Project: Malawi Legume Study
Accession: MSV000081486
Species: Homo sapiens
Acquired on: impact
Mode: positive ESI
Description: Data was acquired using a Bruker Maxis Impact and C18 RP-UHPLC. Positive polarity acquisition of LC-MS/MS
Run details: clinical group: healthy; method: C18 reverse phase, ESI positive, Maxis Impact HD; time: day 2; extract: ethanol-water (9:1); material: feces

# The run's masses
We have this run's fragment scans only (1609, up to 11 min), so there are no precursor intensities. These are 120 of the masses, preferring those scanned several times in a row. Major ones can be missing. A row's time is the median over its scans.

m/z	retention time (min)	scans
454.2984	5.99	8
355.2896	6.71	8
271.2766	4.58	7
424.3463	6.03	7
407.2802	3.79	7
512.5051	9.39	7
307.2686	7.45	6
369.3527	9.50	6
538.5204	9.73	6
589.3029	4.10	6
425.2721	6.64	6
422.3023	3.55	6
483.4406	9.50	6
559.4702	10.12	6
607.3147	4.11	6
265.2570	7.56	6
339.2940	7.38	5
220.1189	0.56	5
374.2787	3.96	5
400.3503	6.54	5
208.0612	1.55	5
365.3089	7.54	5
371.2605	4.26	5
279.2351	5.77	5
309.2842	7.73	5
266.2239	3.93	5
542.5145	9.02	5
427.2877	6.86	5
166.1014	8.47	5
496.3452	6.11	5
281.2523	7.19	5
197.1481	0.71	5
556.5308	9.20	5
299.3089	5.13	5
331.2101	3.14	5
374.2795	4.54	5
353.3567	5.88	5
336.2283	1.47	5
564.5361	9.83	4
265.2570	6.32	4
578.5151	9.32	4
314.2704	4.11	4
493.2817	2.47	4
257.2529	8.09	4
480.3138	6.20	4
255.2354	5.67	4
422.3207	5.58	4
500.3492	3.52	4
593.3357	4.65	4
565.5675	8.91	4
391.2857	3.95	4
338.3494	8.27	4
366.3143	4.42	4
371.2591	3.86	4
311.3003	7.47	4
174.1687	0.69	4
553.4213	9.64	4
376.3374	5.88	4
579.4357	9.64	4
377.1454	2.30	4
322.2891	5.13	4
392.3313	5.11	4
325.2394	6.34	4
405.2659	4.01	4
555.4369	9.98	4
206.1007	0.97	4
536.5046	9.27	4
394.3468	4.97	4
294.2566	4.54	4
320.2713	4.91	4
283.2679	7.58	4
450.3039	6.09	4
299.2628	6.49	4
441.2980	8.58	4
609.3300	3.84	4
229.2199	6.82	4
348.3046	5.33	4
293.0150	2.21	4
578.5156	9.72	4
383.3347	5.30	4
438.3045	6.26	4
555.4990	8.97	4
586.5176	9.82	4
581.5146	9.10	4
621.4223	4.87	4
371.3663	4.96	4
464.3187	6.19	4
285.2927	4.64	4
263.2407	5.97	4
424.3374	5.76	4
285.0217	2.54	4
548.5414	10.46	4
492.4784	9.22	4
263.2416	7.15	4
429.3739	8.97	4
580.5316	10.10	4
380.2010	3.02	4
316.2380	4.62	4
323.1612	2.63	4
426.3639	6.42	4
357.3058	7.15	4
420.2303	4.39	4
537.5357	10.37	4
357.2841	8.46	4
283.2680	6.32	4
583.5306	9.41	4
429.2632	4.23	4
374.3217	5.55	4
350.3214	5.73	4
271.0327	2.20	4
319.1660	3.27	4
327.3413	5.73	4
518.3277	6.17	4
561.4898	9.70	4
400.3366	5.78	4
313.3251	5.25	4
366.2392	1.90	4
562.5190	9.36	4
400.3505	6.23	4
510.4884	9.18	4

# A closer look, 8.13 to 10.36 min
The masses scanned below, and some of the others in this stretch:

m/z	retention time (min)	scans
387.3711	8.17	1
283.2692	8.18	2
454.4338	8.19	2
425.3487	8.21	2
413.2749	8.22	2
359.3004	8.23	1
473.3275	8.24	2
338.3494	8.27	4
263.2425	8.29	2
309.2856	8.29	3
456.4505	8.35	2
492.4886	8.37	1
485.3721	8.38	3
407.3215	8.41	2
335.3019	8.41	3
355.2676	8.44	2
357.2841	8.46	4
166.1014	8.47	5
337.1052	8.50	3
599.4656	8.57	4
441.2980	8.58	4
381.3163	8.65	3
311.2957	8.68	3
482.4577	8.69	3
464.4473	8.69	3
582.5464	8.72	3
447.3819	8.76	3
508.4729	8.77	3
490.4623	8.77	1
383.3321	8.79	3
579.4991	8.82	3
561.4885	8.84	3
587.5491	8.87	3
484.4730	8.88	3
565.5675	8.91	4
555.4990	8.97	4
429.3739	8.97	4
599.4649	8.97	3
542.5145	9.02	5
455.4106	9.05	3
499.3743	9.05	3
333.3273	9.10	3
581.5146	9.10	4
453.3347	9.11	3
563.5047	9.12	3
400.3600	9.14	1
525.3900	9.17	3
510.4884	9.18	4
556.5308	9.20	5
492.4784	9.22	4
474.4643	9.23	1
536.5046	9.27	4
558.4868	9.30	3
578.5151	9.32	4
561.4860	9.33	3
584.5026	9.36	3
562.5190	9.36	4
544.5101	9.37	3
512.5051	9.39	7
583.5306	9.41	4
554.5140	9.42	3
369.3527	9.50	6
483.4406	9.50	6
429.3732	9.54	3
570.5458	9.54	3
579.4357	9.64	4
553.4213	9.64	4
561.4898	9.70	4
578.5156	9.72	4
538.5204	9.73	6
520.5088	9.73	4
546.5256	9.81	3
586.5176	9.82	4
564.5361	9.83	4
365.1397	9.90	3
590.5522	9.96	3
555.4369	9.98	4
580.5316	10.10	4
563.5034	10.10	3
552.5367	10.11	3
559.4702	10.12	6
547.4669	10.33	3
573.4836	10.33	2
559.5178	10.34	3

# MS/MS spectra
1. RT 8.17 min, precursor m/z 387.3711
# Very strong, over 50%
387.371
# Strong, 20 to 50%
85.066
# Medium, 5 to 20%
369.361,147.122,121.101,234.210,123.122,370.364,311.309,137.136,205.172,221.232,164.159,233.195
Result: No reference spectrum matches. No confident formula. Precursor loses H2O to 369.361. Fragments with one fitting formula: 85.066 C5H9O+.

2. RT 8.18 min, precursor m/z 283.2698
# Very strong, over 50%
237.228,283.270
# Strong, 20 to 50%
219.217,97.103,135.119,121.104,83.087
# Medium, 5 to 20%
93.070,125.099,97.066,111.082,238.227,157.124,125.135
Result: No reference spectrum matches. No confident formula. Precursor loses C2H6O to 237.228. Fragments with one fitting formula: 83.087 C6H11+.

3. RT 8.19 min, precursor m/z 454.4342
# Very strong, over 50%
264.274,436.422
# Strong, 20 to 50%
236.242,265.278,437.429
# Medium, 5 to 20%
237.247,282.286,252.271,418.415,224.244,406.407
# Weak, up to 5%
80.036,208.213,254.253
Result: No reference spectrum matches. No confident formula. Precursor loses H2O to 436.422, 2 H2O to 418.415.

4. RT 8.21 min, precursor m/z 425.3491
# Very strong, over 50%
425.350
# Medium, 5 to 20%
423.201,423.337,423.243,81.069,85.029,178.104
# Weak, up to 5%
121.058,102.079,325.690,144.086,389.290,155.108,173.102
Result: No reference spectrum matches. No confident formula. Fragments with one fitting formula: 173.102 C6H13N4O2+, 155.108 C9H15O2+, 85.029 C4H5O2+.

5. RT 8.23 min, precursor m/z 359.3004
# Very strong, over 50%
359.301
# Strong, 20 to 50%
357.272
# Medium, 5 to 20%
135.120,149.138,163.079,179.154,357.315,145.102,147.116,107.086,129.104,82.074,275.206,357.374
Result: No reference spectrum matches. No confident formula. Fragments with one fitting formula: 145.102 C11H13+, 129.104 C6H13N2O+, 107.086 C8H11+.

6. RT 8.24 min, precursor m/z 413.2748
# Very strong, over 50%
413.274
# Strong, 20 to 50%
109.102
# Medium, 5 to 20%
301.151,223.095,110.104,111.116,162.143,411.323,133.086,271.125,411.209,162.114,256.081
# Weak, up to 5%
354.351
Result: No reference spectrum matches. No confident formula. Fragments with one fitting formula: 111.116 C8H15+, 109.102 C8H13+.

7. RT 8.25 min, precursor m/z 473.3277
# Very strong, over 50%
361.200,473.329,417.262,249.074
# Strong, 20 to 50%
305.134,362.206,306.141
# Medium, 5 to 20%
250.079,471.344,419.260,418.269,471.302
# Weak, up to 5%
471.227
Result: C29H45O5+; most likely C29H44O5 as [M+H]+. No structure assigned. A better scan would help confirm this.
Ranked candidates for C29H44O5 [M+H]+: CC(C=O)=CC=COC(=O)CC(C)C1CCC2C3C(O)CC4CC(O)CCC4(C)C3CCC12C: 0.10 | something else: 0.90
Fragment ions: 473.329: C29H45O5+ (precursor) | 417.262: C25H37O5+ loss of C4H8 | 361.200: C21H29O5+ loss of C8H16 | 249.074: C13H13O5+

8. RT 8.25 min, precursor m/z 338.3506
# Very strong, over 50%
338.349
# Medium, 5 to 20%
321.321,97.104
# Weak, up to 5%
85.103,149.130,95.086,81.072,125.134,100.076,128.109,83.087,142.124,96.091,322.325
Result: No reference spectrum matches. No confident formula. Precursor loses NH3 to 321.321. Fragments with one fitting formula: 125.134 C9H17+, 95.086 C7H11+, 83.087 C6H11+.

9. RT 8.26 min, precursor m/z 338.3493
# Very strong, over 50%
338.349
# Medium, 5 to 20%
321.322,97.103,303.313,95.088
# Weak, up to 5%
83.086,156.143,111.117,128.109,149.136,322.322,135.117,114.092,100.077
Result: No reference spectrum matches. No confident formula. Precursor loses NH3 to 321.322, H2O + NH3 to 303.313. Fragments with one fitting formula: 135.117 C10H15+, 111.117 C8H15+, 83.086 C6H11+.

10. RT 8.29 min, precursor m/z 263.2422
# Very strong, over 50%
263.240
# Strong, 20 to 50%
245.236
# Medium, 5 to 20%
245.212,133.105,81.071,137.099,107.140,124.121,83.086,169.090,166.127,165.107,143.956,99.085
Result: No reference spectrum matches. No confident formula.

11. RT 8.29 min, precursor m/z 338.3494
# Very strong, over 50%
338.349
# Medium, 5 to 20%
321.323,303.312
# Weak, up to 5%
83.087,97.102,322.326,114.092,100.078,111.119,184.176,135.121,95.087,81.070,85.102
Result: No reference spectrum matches. No confident formula. Precursor loses NH3 to 321.323, H2O + NH3 to 303.312. Fragments with one fitting formula: 114.092 C6H12NO+, 97.102 C7H13+, 85.102 C6H13+, 83.087 C6H11+, 81.070 C6H9+.

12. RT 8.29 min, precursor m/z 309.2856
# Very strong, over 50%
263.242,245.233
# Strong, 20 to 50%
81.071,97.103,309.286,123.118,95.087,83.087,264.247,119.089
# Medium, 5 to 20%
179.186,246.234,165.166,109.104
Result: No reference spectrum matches. No confident formula. Precursor loses C2H6O to 263.242. Fragments with one fitting formula: 95.087 C7H11+, 81.071 C6H9+.

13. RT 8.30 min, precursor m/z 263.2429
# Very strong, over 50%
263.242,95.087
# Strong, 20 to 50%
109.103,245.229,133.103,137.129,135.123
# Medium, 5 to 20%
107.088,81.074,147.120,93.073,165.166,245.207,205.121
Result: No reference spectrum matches. No confident formula.

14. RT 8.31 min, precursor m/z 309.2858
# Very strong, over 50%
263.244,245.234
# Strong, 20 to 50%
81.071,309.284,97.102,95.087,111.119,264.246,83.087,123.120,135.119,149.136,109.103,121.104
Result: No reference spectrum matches. No confident formula. Precursor loses C2H6O to 263.244. Fragments with one fitting formula: 109.103 C8H13+, 97.102 C7H13+, 95.087 C7H11+, 83.087 C6H11+, 81.071 C6H9+.

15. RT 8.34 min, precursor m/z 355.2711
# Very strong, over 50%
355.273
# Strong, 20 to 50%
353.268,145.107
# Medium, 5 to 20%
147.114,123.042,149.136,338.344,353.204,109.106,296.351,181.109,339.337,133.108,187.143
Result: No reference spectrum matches. No confident formula. Fragments with one fitting formula: 145.107 C5H13N4O+.

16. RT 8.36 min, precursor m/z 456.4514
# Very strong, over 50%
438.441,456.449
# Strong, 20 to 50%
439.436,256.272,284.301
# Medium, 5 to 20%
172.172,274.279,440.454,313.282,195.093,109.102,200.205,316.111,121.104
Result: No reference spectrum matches. No confident formula. Precursor loses H2O to 438.441. Fragments with one fitting formula: 109.102 C8H13+.

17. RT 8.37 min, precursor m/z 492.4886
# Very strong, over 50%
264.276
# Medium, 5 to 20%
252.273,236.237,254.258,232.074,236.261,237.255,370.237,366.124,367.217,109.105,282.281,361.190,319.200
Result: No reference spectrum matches. No confident formula.

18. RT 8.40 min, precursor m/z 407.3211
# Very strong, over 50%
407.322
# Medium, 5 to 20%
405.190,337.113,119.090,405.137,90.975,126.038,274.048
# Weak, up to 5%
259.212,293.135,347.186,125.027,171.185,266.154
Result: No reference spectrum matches. No confident formula. Fragments with one fitting formula: 171.185 C10H23N2+.

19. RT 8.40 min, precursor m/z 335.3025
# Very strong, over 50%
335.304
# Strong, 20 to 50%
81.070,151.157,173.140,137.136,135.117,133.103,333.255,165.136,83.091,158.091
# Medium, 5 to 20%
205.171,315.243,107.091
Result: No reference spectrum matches. No confident formula. Fragments with one fitting formula: 135.117 C10H15+, 81.070 C6H9+.

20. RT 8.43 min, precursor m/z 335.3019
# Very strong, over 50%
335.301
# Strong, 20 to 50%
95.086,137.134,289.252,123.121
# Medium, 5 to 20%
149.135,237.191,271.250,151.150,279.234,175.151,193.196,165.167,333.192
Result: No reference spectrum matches. No confident formula. Fragments with one fitting formula: 95.086 C7H11+.

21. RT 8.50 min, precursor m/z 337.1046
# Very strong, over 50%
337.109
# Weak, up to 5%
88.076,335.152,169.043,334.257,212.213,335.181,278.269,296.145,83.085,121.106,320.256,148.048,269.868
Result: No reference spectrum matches. No confident formula. Fragments with one fitting formula: 88.076 C4H10NO+, 83.085 C6H11+.

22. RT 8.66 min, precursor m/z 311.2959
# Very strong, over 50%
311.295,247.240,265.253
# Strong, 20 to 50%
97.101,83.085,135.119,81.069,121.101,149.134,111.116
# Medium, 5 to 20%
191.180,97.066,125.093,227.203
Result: C20H39O2+; most likely C20H38O2 as [M+H]+. No structure assigned. Class: Fatty Acyls.
Fragment ions: 311.295: C20H39O2+ (precursor) | 265.253: C18H33O+ loss of C2H6O | 247.240: C18H31+ | 227.203: C14H27O2+ loss of C6H12 | 121.101: C9H13+ | 111.116: C8H15+ | 97.101: C7H13+ | 97.066: C6H9O+ | 83.085: C6H11+ | 81.069: C6H9+

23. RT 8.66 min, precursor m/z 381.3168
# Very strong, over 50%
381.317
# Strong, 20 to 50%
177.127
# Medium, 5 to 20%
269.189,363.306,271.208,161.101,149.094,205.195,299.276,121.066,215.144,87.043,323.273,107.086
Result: Tentative composition C27H41O+.
Fragment ions: 381.317: C27H41O+ (precursor) | 363.306: C27H39+ loss of H2O | 323.273: C24H35+ loss of C3H6O | 271.208: C19H27O+ loss of C8H14 | 269.189: C19H25O+ loss of C8H16 | 215.144: C15H19O+ loss of C12H22 | 205.195: C15H25+ loss of C12H16O | 177.127: C12H17O+ | 121.066: C8H9O+ | 107.086: C8H11+

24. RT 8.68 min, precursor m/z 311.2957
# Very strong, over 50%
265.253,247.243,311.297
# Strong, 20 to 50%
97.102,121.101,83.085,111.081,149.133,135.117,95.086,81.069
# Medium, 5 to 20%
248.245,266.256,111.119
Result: [M+H]+ of FA 18:1 ethyl ester, C20H38O2; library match, given at the level the spectrum supports. The chain is known only by its carbons and double bonds.
Fragment ions: 311.297: C20H39O2+ (precursor) | 265.253: C18H33O+ loss of C2H6O | 247.243: C18H31+ | 149.133: C11H17+ | 135.117: C10H15+ | 121.101: C9H13+ | 111.081: C7H11O+ | 97.102: C7H13+ | 95.086: C7H11+ | 83.085: C6H11+ | 81.069: C6H9+

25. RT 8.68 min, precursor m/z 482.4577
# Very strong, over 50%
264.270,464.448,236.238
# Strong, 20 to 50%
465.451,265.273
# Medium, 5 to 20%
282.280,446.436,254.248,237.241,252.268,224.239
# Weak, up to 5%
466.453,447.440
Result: ceramide; Cer 30:1;O2; C30H59NO3; [M+H]+.
Fragment ions: 464.448: C30H58NO2+ loss of H2O | 446.436: C30H56NO+ loss of 2 H2O | 282.280: C18H36NO+ | 264.270: C18H34N+ | 254.248: C16H32NO+ | 252.268: C17H34N+ | 236.238: C16H30N+ | 224.239: C15H30N+

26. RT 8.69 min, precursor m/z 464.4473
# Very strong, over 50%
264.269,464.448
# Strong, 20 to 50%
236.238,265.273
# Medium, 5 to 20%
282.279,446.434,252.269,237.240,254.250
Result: Elutes with scan 25, and together they fit one molecule, C30H59NO3, as [M+H]+ there and [M+H-H2O]+ here. That would make the ion C30H58NO2+.
Fragment ions: 464.448: C30H58NO2+ (precursor) | 446.434: C30H56NO+ loss of H2O | 282.279: C18H36NO+ loss of C12H22O | 264.269: C18H34N+ | 254.250: C16H32NO+ | 252.269: C17H34N+ | 236.238: C16H30N+

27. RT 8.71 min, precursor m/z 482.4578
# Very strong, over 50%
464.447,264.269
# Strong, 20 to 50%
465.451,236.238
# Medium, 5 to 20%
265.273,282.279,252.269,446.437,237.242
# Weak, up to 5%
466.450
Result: ceramide; Cer 30:1;O2; C30H59NO3; [M+H]+.
Fragment ions: 464.447: C30H58NO2+ loss of H2O | 446.437: C30H56NO+ loss of 2 H2O | 282.279: C18H36NO+ | 264.269: C18H34N+ | 252.269: C17H34N+ | 236.238: C16H30N+

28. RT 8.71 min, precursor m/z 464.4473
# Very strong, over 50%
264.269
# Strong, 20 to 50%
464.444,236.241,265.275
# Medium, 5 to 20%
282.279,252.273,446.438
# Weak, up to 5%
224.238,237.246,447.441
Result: Comes out with scan 25, and together they fit one molecule, C30H59NO3, as [M+H]+ there and [M+H-H2O]+ here. The ion is then C30H58NO2+.
Fragment ions: 464.444: C30H58NO2+ (precursor) | 446.438: C30H56NO+ loss of H2O | 282.279: C18H36NO+ loss of C12H22O | 264.269: C18H34N+ | 224.238: C15H30N+

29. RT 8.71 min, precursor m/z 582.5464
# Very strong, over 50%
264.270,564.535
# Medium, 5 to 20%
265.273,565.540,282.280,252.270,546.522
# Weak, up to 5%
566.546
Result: C36H72NO4+; most likely C36H71NO4 as [M+H]+. No structure assigned. Class: Sphingolipids.
Fragment ions: 564.535: C36H70NO3+ loss of H2O | 546.522: C36H68NO2+ loss of 2 H2O | 282.280: C18H36NO+ | 264.270: C18H34N+ | 252.270: C17H34N+

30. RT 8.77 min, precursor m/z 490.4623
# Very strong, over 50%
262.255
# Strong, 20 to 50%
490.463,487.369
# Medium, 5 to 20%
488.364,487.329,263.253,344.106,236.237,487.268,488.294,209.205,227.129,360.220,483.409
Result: Tentative composition C32H60NO2+. This ion alone may not settle the call.
Fragment ions: 490.463: C32H60NO2+ (precursor) | 262.255: C18H32N+ | 236.237: C16H30N+

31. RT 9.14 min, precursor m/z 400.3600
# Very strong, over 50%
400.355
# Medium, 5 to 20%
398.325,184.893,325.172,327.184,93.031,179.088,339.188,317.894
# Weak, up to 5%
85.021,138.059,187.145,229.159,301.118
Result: Tentative composition C27H46NO+. This ion alone may not settle the call.

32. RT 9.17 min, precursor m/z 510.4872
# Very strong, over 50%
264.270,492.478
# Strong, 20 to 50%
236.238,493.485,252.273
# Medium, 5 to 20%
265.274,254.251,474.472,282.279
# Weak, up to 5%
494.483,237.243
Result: Fragments are those of a ceramide. Mass fits Cer 32:1;O2, C32H63NO3, as [M+H]+.
Fragment ions: 492.478: C32H62NO2+ loss of H2O | 282.279: C18H36NO+ | 264.270: C18H34N+ | 236.238: C16H30N+

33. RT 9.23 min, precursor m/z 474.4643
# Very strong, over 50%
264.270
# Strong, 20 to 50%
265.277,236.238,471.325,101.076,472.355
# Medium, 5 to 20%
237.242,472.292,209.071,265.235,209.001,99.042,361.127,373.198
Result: Appears at about the same time as scan 32, and the two masses fit one molecule, C32H63NO3, as [M+H]+ there and [M+H-2H2O]+ here. So this ion is probably C32H60NO+.
Fragment ions: 264.270: C18H34N+ | 236.238: C16H30N+

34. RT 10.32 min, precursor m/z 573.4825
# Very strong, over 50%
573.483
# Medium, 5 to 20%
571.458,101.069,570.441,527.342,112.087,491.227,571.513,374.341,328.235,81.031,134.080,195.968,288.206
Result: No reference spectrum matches. No confident formula. Fragments with one fitting formula: 134.080 C5H12NO3+.

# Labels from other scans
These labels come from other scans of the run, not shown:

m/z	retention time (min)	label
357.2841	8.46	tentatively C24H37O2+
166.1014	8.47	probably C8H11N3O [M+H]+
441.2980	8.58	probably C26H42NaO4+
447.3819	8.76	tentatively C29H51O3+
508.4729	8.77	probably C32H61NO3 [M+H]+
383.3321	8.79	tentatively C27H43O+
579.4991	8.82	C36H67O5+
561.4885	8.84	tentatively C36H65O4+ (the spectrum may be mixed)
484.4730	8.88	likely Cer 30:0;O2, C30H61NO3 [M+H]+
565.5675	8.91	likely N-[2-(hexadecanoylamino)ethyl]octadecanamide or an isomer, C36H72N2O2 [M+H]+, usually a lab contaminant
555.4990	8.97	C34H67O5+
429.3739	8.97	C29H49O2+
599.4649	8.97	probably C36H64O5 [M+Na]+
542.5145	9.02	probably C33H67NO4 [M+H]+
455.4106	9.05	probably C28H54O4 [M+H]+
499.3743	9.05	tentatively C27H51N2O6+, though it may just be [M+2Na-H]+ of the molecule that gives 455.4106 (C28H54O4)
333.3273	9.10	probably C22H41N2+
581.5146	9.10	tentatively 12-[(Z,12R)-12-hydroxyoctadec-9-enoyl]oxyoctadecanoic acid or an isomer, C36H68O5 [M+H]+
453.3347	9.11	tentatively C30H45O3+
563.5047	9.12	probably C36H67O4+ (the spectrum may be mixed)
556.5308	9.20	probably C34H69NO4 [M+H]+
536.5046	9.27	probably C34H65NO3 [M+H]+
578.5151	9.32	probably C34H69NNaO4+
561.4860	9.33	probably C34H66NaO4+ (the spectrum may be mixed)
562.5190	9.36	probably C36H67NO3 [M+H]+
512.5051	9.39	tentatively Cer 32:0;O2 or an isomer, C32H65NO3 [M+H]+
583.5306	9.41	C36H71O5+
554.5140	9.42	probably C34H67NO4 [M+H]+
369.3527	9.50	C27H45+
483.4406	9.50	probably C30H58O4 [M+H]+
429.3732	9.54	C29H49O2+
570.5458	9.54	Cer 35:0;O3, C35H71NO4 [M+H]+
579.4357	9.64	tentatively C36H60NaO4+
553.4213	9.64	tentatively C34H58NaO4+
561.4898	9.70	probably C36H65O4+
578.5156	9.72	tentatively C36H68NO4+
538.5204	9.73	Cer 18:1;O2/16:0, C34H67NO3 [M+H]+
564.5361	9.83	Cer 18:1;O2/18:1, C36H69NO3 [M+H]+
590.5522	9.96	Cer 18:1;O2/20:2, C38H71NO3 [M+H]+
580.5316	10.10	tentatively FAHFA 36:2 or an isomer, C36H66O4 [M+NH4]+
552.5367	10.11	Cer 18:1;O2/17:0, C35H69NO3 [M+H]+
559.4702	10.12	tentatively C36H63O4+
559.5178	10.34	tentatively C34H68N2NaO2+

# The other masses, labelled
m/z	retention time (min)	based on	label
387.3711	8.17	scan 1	unassigned
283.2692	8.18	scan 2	unassigned
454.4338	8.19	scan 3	unassigned
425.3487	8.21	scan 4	unassigned
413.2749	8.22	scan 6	unassigned
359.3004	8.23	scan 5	unassigned
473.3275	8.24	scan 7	probably C29H44O5 [M+H]+
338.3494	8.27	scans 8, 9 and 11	unassigned
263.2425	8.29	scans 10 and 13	unassigned
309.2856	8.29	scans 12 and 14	unassigned
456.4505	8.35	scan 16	unassigned
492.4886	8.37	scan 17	unassigned
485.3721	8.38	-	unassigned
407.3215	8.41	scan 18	unassigned
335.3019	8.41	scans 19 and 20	unassigned
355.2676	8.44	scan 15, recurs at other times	unassigned (perhaps background, or a peak's tail)
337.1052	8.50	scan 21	unassigned
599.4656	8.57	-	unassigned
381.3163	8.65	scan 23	tentatively C27H41O+
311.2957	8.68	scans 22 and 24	putatively FA 18:1 ethyl ester, C20H38O2 [M+H]+
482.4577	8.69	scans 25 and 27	Cer 30:1;O2, C30H59NO3 [M+H]+
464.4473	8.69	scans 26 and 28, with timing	probably [M+H-H2O]+ of the molecule that gives 482.4577 (Cer 30:1;O2)
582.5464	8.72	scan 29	probably C36H71NO4 [M+H]+
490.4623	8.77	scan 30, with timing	probably [M+H-H2O]+ of the molecule that gives 508.4729 (C32H61NO3)
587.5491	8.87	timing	probably [M+Na]+ of the molecule that gives 565.5675 (likely N-[2-(hexadecanoylamino)ethyl]octadecanamide or an isomer), usually a lab contaminant
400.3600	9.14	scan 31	tentatively C27H46NO+
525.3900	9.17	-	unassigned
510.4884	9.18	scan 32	Cer 32:1;O2, C32H63NO3 [M+H]+
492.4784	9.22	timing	probably [M+H-H2O]+ of the molecule that gives 510.4884 (Cer 32:1;O2)
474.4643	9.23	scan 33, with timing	probably [M+H-2H2O]+ of the molecule that gives 510.4884 (Cer 32:1;O2)
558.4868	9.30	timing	probably [M+Na]+ of the molecule that gives 536.5046 (C34H65NO3)
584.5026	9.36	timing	probably [M+Na]+ of the molecule that gives 562.5190 (C36H67NO3)
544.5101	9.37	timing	probably [M+H-H2O]+ of the molecule that gives 562.5190 (C36H67NO3)
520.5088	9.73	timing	probably [M+H-H2O]+ of the molecule that gives 538.5204 (Cer 18:1;O2/16:0)
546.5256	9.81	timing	probably [M+H-H2O]+ of the molecule that gives 564.5361 (Cer 18:1;O2/18:1)
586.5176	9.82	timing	probably [M+Na]+ of the molecule that gives 564.5361 (Cer 18:1;O2/18:1)
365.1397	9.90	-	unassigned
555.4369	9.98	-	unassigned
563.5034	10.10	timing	probably [M+H]+ of the molecule that gives 580.5316 (tentatively FAHFA 36:2 or an isomer)
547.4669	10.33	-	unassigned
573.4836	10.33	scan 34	unassigned

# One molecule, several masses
- At 8.69 min, 2 masses probably come from one molecule, Cer 30:1;O2 (C30H59NO3): 482.4577 [M+H]+ and 464.4473 [M+H-H2O]+.
- At 8.77 min, 2 masses probably come from one molecule, C32H61NO3: 508.4729 [M+H]+ and 490.4623 [M+H-H2O]+.
- At 8.91 min, 2 masses probably come from one molecule, likely N-[2-(hexadecanoylamino)ethyl]octadecanamide or an isomer (C36H72N2O2), usually a lab contaminant: 565.5675 [M+H]+ and 587.5491 [M+Na]+.
- At 9.18 min, 3 masses probably come from one molecule, Cer 32:1;O2 (C32H63NO3): 510.4884 [M+H]+, 492.4784 [M+H-H2O]+ and 474.4643 [M+H-2H2O]+.
- At 9.27 min, 2 masses probably come from one molecule, C34H65NO3: 536.5046 [M+H]+ and 558.4868 [M+Na]+.
- At 9.36 min, 3 masses probably come from one molecule, C36H67NO3: 562.5190 [M+H]+, 584.5026 [M+Na]+ and 544.5101 [M+H-H2O]+.
- At 9.73 min, 2 masses probably come from one molecule, Cer 18:1;O2/16:0 (C34H67NO3): 538.5204 [M+H]+ and 520.5088 [M+H-H2O]+.
- At 9.83 min, 3 masses probably come from one molecule, Cer 18:1;O2/18:1 (C36H69NO3): 564.5361 [M+H]+, 586.5176 [M+Na]+ and 546.5256 [M+H-H2O]+.
- At 10.10 min, 2 masses probably come from one molecule, tentatively FAHFA 36:2 or an isomer (C36H66O4): 580.5316 [M+NH4]+ and 563.5034 [M+H]+.